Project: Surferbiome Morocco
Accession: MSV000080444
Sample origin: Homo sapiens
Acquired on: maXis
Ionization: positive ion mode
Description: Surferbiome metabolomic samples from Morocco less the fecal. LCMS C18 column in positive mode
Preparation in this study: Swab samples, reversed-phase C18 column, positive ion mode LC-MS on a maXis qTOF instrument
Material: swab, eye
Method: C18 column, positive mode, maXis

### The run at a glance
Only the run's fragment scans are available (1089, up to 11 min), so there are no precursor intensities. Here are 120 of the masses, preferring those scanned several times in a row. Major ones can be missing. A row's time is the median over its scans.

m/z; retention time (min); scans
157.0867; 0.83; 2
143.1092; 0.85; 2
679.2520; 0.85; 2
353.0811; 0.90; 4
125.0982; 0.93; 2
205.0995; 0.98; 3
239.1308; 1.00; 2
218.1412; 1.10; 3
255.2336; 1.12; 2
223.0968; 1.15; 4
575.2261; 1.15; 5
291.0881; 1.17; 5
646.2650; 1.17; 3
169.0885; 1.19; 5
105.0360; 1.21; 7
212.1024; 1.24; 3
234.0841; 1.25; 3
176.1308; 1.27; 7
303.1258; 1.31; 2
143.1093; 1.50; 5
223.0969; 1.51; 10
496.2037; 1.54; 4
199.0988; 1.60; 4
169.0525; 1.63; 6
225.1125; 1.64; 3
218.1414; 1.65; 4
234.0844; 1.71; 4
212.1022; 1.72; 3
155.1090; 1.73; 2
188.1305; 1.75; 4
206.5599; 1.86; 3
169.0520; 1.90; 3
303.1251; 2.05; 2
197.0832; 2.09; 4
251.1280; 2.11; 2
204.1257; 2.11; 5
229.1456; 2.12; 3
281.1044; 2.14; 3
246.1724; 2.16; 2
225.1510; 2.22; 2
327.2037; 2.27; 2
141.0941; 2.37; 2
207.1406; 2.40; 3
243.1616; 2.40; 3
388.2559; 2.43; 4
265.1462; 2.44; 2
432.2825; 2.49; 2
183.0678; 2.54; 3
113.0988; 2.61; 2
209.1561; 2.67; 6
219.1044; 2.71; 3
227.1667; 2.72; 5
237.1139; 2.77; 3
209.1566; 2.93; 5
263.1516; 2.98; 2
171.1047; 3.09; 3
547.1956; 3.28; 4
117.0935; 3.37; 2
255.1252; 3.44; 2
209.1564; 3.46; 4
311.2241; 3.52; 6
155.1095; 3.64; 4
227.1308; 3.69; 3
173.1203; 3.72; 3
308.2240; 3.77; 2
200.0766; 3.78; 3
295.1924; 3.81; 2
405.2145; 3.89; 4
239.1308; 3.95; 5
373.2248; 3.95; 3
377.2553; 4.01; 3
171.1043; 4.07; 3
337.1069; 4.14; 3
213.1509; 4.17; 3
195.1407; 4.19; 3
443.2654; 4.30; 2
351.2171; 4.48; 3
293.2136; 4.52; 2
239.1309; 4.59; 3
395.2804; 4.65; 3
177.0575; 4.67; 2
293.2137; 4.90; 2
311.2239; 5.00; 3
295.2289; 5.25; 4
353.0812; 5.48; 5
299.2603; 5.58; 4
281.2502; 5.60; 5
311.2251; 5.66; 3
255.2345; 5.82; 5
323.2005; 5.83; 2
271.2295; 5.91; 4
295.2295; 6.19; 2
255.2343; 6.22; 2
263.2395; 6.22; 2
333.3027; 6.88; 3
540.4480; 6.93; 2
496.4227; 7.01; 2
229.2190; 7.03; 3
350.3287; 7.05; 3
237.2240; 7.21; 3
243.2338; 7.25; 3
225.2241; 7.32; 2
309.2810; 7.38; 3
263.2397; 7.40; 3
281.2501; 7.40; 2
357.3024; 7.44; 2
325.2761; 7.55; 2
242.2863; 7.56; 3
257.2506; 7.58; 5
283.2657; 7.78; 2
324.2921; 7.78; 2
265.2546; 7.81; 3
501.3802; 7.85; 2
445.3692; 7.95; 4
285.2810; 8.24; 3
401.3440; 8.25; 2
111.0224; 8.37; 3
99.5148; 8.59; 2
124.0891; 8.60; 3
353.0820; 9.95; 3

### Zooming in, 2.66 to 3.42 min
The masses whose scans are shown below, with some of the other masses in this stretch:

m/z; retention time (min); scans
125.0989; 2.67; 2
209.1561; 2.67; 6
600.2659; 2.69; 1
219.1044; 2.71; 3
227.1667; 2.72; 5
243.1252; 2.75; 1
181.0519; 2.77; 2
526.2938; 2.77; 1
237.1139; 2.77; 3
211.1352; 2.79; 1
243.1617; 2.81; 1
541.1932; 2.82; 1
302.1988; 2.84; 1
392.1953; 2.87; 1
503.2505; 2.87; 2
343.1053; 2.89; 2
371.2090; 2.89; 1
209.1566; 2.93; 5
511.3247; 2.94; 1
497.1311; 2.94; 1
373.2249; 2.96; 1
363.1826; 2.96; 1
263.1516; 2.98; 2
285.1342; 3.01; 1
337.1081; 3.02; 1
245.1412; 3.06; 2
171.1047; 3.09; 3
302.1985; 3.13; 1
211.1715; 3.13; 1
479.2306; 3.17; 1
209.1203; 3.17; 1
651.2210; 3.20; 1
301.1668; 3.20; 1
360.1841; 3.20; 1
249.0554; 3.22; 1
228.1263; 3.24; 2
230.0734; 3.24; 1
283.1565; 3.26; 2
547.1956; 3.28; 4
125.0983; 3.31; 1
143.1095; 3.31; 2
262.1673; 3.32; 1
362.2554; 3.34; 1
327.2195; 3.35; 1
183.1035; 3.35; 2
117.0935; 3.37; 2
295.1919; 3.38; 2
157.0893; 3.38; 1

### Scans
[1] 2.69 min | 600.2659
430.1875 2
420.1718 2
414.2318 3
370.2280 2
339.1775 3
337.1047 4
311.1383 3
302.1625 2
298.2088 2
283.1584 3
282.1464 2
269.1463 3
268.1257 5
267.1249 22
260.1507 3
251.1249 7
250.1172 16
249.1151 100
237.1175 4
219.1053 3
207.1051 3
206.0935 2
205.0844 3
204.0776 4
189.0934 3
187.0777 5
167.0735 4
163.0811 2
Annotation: Tentative: Lyoniresinol 9'-glucoside (C28H38O13, [M+NH4]+), COc1cc(C2c3c(cc(OC)c(O)c3OC)CC(CO)C2COC2OC(CO)C(O)C(O)C2O)cc(OC)c1O, or a close isomer. The spectrum does not separate it from COc1cc(C2c3cc(OC)c(OC4OC(CO)C(O)C(O)C4O)c(OC)c3CC(CO)C2CO)cc(OC)c1O.
Assigned peaks:
- 267.1249 C14H19O5+
- 249.1151 C14H17O4+
- 219.1053 C13H15O3+
- 189.0934 C12H13O2+
- 187.0777 C12H11O2+
- 167.0735 C9H11O3+

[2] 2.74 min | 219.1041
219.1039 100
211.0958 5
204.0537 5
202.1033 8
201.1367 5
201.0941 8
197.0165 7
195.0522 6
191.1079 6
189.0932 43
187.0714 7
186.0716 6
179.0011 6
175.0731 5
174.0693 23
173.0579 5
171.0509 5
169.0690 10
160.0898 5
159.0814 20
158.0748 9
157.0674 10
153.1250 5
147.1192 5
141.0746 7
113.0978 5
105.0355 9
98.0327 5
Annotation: The ion is C13H15O3+.
Assigned peaks:
- 219.1039 C13H15O3+ precursor
- 201.0941 C13H13O2+ loss of H2O
- 191.1079 C12H15O2+ loss of CO
- 189.0932 C12H13O2+ loss of CH2O
- 159.0814 C11H11O+ loss of C2H4O2
- 157.0674 C11H9O+ loss of C2H6O2
- 147.1192 C11H15+ loss of C2O3
- 105.0355 C7H5O+
Structure candidates for C13H16O4 [M+H-H2O]+, most likely first:
- CC(=O)c1ccc2c(c1)C(O)C(C(C)(C)O)O2 (15%)
- other (85%)

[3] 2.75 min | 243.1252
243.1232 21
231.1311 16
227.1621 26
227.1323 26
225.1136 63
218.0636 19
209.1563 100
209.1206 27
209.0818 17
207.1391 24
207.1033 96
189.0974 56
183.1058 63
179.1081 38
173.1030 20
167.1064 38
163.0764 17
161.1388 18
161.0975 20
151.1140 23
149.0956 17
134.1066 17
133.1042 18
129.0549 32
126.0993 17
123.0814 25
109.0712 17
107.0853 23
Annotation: The ion is C12H19O5+. This scan alone may not settle the call. Much of the strong signal is not assigned to this ion.

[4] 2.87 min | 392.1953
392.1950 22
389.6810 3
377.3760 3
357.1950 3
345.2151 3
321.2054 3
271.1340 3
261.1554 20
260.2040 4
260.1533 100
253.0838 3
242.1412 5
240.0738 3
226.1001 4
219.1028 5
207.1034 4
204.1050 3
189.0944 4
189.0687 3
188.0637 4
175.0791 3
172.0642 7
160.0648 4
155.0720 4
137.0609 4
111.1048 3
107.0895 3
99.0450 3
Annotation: Ion C18H26N5O5+, likely [M+H]+ of C18H25N5O5; structure open. Class: Purine nucleosides.
Assigned peaks:
- 392.1950 C18H26N5O5+ precursor
- 260.1533 C13H18N5O+
- 219.1028 C13H15O3+
- 172.0642 C8H6N5+
Structure candidates for C18H25N5O5 [M+H]+, most likely first:
- CCCCCC(O)c1cnc2c3ncn(C4OC(CO)C(O)C4O)c3ncn12 (in silico) (19%)
- CCCCCC(O)C#Cc1nc(N)c2ncn(C3OC(CO)C(O)C3O)c2n1 (12%)
- other (69%)

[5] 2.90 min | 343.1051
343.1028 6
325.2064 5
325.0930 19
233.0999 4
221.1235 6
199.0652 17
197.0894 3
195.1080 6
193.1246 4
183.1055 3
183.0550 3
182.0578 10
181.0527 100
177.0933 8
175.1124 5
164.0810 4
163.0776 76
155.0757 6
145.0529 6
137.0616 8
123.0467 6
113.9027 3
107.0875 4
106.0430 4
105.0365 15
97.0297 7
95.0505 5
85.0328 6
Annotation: The ion is C15H19O9+.
Assigned peaks:
- 343.1028 C15H19O9+ precursor
- 325.0930 C15H17O8+ loss of H2O
- 193.1246 C12H17O2+
- 181.0527 C9H9O4+
- 177.0933 C11H13O2+
- 175.1124 C12H15O+
- 163.0776 C10H11O2+
- 137.0616 C8H9O2+
- 123.0467 C7H7O2+
- 97.0297 C5H5O2+
- 95.0505 C6H7O+

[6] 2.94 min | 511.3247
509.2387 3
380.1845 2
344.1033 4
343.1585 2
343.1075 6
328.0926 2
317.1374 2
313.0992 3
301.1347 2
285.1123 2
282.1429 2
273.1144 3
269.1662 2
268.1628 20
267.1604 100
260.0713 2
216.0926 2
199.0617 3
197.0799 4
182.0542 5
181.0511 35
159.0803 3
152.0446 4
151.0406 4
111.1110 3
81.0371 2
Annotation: The ion is C26H48NaO8+.
Assigned peaks:
- 197.0799 C8H14NaO4+
- 181.0511 C9H9O4+

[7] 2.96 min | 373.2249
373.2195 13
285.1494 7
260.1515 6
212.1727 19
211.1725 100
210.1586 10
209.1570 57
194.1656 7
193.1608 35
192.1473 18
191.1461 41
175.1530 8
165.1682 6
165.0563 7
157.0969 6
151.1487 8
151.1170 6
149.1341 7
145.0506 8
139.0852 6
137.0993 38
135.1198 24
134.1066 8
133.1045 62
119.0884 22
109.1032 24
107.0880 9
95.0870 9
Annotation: Ion C19H33O7+, likely [M+H]+ of C19H32O7; structure open.
Assigned peaks:
- 285.1494 C18H21O3+
- 211.1725 C13H23O2+
- 209.1570 C13H21O2+
- 193.1608 C13H21O+
- 191.1461 C13H19O+
- 165.0563 C9H9O3+
- 151.1487 C11H19+
- 149.1341 C11H17+
- 145.0506 C6H9O4+
- 109.1032 C8H13+
- 107.0880 C8H11+
- 95.0870 C7H11+

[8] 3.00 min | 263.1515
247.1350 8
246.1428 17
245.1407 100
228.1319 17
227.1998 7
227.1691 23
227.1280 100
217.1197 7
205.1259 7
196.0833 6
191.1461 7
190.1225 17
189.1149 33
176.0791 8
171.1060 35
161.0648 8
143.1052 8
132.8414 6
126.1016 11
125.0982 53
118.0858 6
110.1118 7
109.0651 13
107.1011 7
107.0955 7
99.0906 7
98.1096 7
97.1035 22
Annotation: Ion C12H23O6+, likely [M+H]+ of C12H22O6; structure open. Class: Hydroxy acids and derivatives.
Assigned peaks:
- 245.1407 C12H21O5+ loss of H2O
- 227.1280 C12H19O4+ loss of 2 H2O
- 189.1149 C9H17O4+ loss of C3H6O2
- 125.0982 C8H13O+
- 109.0651 C7H9O+
- 97.1035 C7H13+

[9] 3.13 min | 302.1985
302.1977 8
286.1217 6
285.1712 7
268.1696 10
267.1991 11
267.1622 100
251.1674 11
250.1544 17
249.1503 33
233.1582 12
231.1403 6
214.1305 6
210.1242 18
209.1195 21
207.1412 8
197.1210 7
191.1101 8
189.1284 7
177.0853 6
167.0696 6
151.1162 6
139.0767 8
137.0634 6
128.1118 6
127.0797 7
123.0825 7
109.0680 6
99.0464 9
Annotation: Ion C15H28NO5+, likely [M+NH4]+ of C15H24O5; structure open.
Assigned peaks:
- 302.1977 C15H28NO5+ precursor
- 285.1712 C15H25O5+ loss of NH3
- 267.1622 C15H23O4+ loss of H2O + NH3
- 249.1503 C15H21O3+ loss of 2 H2O + NH3
- 231.1403 C15H19O2+
- 209.1195 C12H17O3+
- 207.1412 C13H19O2+
- 191.1101 C12H15O2+
- 189.1284 C13H17O+
- 139.0767 C8H11O2+
- 123.0825 C8H11O+
- 99.0464 C5H7O2+

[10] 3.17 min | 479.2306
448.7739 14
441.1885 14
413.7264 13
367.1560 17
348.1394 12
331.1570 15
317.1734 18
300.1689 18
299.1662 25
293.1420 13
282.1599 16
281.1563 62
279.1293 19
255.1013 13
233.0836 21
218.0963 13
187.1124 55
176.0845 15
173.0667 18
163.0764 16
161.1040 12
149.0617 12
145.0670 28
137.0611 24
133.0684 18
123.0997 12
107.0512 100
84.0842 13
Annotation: Best ion formula, uncertain: C25H35O9+.
Assigned peaks:
- 367.1560 C22H23O5+
- 331.1570 C19H23O5+
- 299.1662 C19H23O3+
- 293.1420 C16H21O5+
- 281.1563 C19H21O2+
- 255.1013 C16H15O3+
- 233.0836 C13H13O4+
- 187.1124 C13H15O+
- 163.0764 C10H11O2+
- 149.0617 C9H9O2+
- 145.0670 C10H9O+
- 137.0611 C8H9O2+
- 107.0512 C7H7O+
Structure candidates for C25H34O9 [M+H]+, most likely first:
- OCC1OC(OC(CCc2ccc(O)cc2)CC(O)CCc2ccc(O)cc2)C(O)C(O)C1O (38%)
- other (62%)

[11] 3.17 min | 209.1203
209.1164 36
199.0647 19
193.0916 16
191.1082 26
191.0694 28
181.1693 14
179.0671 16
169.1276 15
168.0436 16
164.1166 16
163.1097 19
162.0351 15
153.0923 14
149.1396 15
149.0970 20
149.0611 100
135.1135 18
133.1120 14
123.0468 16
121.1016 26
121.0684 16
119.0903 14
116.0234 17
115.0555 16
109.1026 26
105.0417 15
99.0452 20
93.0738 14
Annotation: Best ion formula, uncertain: C12H17O3+.

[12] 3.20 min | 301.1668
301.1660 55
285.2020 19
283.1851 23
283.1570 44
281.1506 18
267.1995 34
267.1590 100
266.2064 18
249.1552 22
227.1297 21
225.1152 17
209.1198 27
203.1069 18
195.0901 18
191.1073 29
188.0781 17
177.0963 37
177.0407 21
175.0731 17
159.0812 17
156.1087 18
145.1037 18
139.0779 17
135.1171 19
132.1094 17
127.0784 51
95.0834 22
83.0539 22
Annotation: Losses from the precursor: H2O to 283.1570.

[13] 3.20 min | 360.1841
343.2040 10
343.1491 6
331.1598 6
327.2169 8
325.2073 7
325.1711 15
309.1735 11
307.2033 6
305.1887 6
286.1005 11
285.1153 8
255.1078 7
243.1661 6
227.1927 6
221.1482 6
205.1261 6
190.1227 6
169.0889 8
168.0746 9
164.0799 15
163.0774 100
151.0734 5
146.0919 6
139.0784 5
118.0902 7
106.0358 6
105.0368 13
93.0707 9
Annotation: Best ion formula, uncertain: C20H26NO5+. This scan alone may not settle the call.
Assigned peaks:
- 331.1598 C19H23O5+ loss of CH3N
- 285.1153 C17H17O4+ loss of C3H9NO
- 205.1261 C13H17O2+
- 190.1227 C12H16NO+
- 169.0889 C9H13O3+
- 163.0774 C10H11O2+
- 93.0707 C7H9+

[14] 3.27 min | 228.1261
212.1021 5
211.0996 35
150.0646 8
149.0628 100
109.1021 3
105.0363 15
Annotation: The ion is C11H18NO4+. This scan alone may not settle the call. Much of the strong signal is not assigned to this ion.

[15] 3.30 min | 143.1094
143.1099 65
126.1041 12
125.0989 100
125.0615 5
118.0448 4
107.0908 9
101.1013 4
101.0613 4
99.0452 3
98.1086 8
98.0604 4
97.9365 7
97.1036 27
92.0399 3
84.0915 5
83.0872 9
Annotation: Losses from the precursor: H2O to 125.0989, CH2O2 to 97.1036. Low-mass fragments fit 125.0989 C8H13O+, 97.1036 C7H13+, 83.0872 C6H11+.

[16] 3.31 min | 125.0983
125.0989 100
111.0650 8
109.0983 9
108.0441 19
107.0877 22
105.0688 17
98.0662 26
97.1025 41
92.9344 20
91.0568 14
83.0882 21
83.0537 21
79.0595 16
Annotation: Losses from the precursor: H2O to 107.0877, CO to 97.1025, C2H2O to 83.0882. Low-mass fragments fit 107.0877 C8H11+, 97.1025 C7H13+.

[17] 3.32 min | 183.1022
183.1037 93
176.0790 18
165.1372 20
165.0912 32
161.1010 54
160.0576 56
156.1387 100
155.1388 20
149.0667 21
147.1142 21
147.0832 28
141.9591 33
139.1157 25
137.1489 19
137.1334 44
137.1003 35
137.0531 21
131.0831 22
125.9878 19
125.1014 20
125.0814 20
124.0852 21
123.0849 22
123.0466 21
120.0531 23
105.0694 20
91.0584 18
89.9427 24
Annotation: Best ion formula, uncertain: C10H15O3+. Much of the strong signal is not assigned to this ion.

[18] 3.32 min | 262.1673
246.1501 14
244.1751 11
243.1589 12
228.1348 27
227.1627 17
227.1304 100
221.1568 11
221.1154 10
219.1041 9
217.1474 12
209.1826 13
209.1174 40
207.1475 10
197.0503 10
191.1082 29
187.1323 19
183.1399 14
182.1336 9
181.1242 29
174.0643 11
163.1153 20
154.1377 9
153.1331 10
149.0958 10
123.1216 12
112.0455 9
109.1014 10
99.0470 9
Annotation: Best ion formula, uncertain: C12H24NO5+.
Assigned peaks:
- 227.1304 C12H19O4+ loss of H2O + NH3
- 217.1474 C11H21O4+ loss of CH3NO
- 209.1174 C12H17O3+ loss of 2 H2O + NH3
- 191.1082 C12H15O2+
- 183.1399 C11H19O2+ loss of CH5NO3
- 181.1242 C11H17O2+
- 149.0958 C10H13O+
- 109.1014 C8H13+

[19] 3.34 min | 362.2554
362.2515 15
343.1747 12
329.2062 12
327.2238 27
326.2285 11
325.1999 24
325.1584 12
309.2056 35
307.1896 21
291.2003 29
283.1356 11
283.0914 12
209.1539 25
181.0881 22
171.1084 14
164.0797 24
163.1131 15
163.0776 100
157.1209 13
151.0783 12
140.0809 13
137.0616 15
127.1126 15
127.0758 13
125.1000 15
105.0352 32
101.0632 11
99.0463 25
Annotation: Best ion formula, uncertain: C18H36NO6+. The call may need more than this one scan.
Assigned peaks:
- 309.2056 C18H29O4+ loss of 2 H2O + NH3
- 291.2003 C18H27O3+
- 181.0881 C10H13O3+
- 163.1131 C11H15O+
- 163.0776 C10H11O2+
- 151.0783 C9H11O2+
- 137.0616 C8H9O2+
- 127.1126 C8H15O+
- 127.0758 C7H11O2+
- 105.0352 C7H5O+
- 99.0463 C5H7O2+

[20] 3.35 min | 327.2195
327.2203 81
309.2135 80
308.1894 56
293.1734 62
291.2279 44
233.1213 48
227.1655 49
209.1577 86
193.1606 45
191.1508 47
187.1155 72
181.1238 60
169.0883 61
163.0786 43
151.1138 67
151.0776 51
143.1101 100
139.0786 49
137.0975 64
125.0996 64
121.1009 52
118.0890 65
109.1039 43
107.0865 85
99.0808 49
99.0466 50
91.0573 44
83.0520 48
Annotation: Best ion formula, uncertain: C18H31O5+. Much of the strong signal is not assigned to this ion.

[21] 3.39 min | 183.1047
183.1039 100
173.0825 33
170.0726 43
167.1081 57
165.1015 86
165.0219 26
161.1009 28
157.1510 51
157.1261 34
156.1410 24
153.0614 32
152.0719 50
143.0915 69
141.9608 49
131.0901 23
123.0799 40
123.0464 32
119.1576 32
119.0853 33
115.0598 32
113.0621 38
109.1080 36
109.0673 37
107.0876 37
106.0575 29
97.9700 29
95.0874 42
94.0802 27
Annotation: Best ion formula, uncertain: C10H15O3+. This scan alone may not settle the call. Much of the strong signal is not assigned to this ion.

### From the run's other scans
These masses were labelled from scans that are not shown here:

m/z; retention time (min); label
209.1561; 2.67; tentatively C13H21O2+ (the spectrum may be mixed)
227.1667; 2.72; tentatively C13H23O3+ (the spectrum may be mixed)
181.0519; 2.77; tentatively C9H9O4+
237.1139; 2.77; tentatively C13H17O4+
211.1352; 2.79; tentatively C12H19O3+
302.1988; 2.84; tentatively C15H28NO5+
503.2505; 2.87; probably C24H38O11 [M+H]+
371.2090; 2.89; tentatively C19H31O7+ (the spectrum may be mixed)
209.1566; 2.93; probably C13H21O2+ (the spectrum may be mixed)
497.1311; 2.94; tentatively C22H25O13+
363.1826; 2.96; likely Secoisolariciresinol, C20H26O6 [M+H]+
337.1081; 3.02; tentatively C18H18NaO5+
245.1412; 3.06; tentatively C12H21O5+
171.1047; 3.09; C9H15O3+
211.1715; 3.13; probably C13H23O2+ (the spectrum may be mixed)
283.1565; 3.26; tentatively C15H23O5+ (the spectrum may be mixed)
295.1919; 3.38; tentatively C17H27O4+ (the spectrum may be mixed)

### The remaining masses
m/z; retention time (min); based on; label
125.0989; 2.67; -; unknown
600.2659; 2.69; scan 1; tentatively Lyoniresinol 9'-glucoside or an isomer, C28H38O13 [M+NH4]+
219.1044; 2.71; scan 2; C13H15O3+
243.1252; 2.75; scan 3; probably C12H19O5+ (the spectrum may be mixed)
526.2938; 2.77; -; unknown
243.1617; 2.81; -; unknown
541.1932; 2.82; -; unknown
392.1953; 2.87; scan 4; probably C18H25N5O5 [M+H]+
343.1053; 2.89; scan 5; C15H19O9+
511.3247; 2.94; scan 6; C26H48NaO8+
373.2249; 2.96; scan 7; probably C19H32O7 [M+H]+
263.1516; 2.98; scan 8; probably C12H22O6 [M+H]+
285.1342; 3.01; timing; probably [M+Na]+ of the molecule that gives 263.1516 (C12H22O6)
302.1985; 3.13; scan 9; probably C15H24O5 [M+NH4]+
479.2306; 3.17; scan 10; tentatively C25H35O9+
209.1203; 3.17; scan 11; tentatively C12H17O3+
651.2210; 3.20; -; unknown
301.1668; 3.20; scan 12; unknown
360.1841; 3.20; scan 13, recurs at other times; tentatively C20H26NO5+ (perhaps background, or a peak's tail)
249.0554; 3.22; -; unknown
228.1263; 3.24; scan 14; probably C11H18NO4+ (the spectrum may be mixed)
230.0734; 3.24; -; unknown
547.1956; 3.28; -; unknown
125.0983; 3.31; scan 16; unknown
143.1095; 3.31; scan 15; unknown
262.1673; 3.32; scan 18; tentatively C12H24NO5+
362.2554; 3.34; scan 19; tentatively C18H36NO6+
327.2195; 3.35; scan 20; tentatively C18H31O5+ (the spectrum may be mixed)
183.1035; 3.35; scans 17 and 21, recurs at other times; tentatively C10H15O3+ (the spectrum may be mixed) (perhaps background, or a peak's tail)
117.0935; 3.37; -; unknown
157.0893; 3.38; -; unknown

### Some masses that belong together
- At 2.98 min, 2 masses probably come from one molecule, C12H22O6: 263.1516 [M+H]+ and 285.1342 [M+Na]+.